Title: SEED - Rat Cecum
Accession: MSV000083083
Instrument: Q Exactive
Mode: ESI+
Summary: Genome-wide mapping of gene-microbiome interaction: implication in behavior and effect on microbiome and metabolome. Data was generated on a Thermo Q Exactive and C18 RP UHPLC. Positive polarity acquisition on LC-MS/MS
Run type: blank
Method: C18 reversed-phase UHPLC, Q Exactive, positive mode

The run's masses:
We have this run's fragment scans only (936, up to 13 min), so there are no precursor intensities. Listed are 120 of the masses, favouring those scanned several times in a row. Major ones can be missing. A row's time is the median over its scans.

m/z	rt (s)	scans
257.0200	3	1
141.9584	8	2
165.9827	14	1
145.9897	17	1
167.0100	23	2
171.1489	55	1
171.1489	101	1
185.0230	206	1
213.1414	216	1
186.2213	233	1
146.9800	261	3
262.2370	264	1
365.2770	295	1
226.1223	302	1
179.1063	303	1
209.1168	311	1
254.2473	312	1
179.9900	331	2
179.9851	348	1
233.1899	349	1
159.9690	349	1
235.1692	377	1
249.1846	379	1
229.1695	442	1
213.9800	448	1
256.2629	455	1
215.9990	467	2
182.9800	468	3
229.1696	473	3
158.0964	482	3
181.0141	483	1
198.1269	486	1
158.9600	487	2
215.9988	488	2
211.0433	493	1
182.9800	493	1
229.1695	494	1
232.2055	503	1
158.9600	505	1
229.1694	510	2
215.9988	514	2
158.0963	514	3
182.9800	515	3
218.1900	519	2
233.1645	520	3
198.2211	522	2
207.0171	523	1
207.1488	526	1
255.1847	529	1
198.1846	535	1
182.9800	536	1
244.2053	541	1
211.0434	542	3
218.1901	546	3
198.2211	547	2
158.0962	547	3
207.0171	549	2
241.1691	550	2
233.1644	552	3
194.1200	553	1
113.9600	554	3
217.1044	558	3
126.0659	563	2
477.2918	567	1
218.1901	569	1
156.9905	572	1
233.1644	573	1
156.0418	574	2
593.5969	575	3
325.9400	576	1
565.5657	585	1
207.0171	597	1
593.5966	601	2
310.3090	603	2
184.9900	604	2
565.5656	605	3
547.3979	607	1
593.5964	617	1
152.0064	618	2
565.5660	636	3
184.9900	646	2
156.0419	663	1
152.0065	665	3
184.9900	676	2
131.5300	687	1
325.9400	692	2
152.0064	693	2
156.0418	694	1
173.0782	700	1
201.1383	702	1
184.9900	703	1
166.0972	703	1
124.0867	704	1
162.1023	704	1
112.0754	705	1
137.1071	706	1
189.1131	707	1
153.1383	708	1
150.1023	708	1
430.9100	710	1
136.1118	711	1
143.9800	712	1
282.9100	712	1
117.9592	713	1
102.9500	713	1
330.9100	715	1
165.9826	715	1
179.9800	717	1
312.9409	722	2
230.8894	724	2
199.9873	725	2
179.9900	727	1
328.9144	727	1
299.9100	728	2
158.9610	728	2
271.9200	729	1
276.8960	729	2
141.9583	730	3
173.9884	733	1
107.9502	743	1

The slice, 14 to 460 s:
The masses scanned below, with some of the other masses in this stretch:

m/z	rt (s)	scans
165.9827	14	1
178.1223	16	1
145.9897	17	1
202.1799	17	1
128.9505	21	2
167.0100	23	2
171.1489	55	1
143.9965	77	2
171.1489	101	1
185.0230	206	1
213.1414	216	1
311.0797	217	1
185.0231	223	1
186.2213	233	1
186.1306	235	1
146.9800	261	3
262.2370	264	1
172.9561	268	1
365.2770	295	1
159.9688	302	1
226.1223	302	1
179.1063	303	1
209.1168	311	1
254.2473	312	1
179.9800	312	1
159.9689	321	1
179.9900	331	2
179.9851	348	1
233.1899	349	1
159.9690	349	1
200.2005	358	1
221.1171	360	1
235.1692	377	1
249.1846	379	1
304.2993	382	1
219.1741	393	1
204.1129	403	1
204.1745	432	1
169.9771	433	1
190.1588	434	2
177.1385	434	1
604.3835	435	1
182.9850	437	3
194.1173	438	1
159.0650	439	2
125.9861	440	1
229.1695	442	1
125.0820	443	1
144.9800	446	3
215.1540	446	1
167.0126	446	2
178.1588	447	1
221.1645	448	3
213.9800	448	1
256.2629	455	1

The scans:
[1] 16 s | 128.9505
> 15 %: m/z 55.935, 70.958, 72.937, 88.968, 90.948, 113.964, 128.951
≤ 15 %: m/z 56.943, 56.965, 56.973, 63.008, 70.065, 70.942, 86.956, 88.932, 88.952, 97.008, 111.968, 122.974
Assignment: Likely inorganic or metal-containing ion. Confidence 0.80.

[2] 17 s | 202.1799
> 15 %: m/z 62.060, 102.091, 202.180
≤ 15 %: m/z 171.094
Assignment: Tentatively 4-Hydroxy-1-(2-hydroxyethyl)-2,2,6,6-tetramethylpiperidine, CC1(C)CC(O)CC(C)(C)N1CCO (C11H23NO2, [M+H]+). Confidence 0.52.
Structure candidates for C11H23NO2 [M+H]+, most likely first:
  0.52 4-Hydroxy-1-(2-hydroxyethyl)-2,2,6,6-tetramethylpiperidine, CC1(C)CC(O)CC(C)(C)N1CCO
  0.48 other
Peak formulas, by exact mass:
  62.060 C2H8NO+ (loss of C9H16O)
  102.091 C5H12NO+ (loss of C6H12O)
  202.180 C11H24NO2+ precursor

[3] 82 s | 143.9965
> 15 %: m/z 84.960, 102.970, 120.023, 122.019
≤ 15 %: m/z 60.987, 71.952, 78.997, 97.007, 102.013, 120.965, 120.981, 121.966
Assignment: Likely inorganic or metal-containing ion. This scan alone may not settle the call. Confidence 0.76.

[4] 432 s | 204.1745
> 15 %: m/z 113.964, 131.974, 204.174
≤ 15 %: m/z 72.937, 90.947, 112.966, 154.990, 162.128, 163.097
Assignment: Best ion formula, uncertain: C14H22N+. Another ion of the same compound would help confirm this. Some main peaks are unassigned, so the spectrum may be mixed.

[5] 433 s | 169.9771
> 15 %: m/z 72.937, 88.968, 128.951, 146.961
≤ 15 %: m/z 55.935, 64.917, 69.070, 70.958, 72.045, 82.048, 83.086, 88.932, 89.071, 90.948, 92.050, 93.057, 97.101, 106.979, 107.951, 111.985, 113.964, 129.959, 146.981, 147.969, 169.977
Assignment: Likely inorganic or metal-containing ion. Confidence 0.80.

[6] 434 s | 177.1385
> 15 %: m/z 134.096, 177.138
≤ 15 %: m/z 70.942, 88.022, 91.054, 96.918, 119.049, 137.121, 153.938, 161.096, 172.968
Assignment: The ion is C11H17N2+. This scan alone may not settle the call. Confidence 0.98.
Structure candidates for C11H16N2 [M+H]+, most likely first:
  0.14 1-methyl-3-phenylpiperazine, CN1CCNC(c2ccccc2)C1
  0.09 1-(3-Methylphenyl)piperazine, Cc1cccc(N2CCNCC2)c1
  0.03 1-(4-methylphenyl)piperazine, Cc1ccc(N2CCNCC2)cc1
  0.74 other
Peak formulas, by exact mass:
  91.054 C7H7+ (loss of C4H10N2)
  134.096 C9H12N+ (loss of C2H5N)
  177.138 C11H17N2+ precursor

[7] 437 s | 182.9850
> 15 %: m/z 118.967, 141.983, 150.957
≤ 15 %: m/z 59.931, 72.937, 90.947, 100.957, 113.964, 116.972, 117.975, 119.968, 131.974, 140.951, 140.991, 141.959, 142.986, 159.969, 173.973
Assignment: Likely inorganic or metal-containing ion. Confidence 0.80.

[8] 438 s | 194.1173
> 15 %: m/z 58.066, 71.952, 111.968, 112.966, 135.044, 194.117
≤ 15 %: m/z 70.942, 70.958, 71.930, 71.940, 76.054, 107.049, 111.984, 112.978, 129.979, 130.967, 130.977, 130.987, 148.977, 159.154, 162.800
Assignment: C11H16NO2+; most likely C11H16NO2 as [M]+. No structure assigned.

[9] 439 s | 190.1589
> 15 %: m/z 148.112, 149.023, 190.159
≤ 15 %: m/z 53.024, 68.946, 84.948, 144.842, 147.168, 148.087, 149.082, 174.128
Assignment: The ion is C13H20N+.

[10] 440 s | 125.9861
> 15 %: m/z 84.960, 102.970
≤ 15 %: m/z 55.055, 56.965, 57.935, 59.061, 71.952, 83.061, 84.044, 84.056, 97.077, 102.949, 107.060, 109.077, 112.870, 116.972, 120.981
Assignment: Likely calcium adduct ion: CaC3H4NO2+. Confidence 0.65.

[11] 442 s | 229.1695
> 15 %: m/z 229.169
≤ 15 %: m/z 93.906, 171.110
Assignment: Best ion formula, uncertain: C15H21N2+. This scan alone may not settle the call.

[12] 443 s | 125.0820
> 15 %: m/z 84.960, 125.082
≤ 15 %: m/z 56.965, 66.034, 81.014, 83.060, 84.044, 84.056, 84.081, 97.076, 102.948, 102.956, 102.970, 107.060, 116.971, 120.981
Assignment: C5H9N4+; most likely C5H8N4 as [M+H]+. No structure assigned.

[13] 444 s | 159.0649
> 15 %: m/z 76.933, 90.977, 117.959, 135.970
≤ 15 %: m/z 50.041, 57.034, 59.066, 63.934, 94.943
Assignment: Likely inorganic or metal-containing ion. Confidence 0.80.

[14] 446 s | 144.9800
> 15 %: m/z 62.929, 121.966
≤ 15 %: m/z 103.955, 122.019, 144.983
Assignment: Likely inorganic or metal-containing ion. This scan alone may not settle the call. Confidence 0.78.

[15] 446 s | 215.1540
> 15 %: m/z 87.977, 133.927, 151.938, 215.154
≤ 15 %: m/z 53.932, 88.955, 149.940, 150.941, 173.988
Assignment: Likely inorganic or metal-containing ion. Confidence 0.80.

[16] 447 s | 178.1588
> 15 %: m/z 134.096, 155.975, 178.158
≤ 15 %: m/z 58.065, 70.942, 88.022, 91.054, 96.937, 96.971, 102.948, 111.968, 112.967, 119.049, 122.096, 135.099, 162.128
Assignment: Best ion formula, uncertain: C12H20N+.

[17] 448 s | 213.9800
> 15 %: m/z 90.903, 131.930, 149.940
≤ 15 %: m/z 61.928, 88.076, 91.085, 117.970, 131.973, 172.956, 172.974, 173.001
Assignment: Likely inorganic or metal-containing ion. Confidence 0.80.

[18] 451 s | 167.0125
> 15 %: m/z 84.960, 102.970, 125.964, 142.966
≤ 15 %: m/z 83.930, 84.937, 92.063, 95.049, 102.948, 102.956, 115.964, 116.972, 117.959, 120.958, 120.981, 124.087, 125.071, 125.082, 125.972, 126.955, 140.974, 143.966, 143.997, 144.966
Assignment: Likely inorganic or metal-containing ion. Confidence 0.80.

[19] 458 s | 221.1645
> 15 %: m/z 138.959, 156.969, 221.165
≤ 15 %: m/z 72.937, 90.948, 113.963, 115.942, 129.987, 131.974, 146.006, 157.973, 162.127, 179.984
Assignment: Likely inorganic or metal-containing ion. Confidence 0.80.

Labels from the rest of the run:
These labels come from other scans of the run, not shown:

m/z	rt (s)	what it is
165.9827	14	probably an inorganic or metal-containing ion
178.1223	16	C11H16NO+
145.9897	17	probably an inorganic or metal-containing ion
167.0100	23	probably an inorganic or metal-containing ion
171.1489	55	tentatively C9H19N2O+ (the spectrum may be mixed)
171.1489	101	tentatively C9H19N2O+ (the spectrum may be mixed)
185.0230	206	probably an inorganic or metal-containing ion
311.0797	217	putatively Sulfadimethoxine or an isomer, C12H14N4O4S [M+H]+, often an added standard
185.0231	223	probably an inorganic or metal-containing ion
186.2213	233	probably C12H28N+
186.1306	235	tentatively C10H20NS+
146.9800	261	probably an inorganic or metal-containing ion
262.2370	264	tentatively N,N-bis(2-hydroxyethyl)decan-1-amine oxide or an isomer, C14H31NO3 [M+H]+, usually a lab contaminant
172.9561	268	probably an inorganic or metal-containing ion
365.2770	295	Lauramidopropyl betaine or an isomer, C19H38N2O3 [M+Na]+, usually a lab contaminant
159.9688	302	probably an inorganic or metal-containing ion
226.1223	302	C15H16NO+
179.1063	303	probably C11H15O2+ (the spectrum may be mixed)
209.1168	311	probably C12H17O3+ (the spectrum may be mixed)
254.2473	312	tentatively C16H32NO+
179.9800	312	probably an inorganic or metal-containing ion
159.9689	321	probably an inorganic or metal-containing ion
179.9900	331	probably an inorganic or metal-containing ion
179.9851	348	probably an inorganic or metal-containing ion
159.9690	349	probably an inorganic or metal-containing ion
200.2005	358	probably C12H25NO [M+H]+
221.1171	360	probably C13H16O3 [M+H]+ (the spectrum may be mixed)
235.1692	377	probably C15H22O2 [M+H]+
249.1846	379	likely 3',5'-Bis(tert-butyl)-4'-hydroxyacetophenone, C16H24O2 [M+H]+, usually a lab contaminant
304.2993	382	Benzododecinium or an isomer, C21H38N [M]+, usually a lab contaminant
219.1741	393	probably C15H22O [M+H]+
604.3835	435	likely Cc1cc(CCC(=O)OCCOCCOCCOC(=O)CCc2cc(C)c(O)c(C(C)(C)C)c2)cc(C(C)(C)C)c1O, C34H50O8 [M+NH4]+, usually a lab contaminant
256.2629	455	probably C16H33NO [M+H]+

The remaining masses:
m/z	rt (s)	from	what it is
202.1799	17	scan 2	tentatively 4-Hydroxy-1-(2-hydroxyethyl)-2,2,6,6-tetramethylpiperidine, C11H23NO2 [M+H]+, usually a lab contaminant
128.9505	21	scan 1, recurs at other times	probably an inorganic or metal-containing ion (perhaps background, or a peak's tail)
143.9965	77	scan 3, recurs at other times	probably an inorganic or metal-containing ion (perhaps background, or a peak's tail)
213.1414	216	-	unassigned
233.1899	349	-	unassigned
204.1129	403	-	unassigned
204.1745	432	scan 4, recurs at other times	tentatively C14H22N+ (the spectrum may be mixed) (perhaps background, or a peak's tail)
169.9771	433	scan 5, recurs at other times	probably an inorganic or metal-containing ion (perhaps background, or a peak's tail)
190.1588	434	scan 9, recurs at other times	probably C13H20N+ (perhaps background, or a peak's tail)
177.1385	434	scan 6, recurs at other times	probably C11H17N2+ (perhaps background, or a peak's tail)
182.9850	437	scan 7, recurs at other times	probably an inorganic or metal-containing ion (perhaps background, or a peak's tail)
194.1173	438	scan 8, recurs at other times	probably C11H16NO2 [M]+ (perhaps background, or a peak's tail)
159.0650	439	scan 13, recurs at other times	probably an inorganic or metal-containing ion (perhaps background, or a peak's tail)
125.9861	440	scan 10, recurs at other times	probably a calcium adduct ion (perhaps background, or a peak's tail)
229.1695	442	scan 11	tentatively C15H21N2+
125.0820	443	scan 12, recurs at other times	probably C5H8N4 [M+H]+ (perhaps background, or a peak's tail)
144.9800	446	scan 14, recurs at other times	probably an inorganic or metal-containing ion (perhaps background, or a peak's tail)
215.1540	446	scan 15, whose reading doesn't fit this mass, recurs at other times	unassigned (perhaps background, or a peak's tail)
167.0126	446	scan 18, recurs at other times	probably an inorganic or metal-containing ion (perhaps background, or a peak's tail)
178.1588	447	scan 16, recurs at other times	tentatively C12H20N+ (perhaps background, or a peak's tail)
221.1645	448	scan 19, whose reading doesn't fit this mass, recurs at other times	unassigned (perhaps background, or a peak's tail)
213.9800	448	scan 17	probably an inorganic or metal-containing ion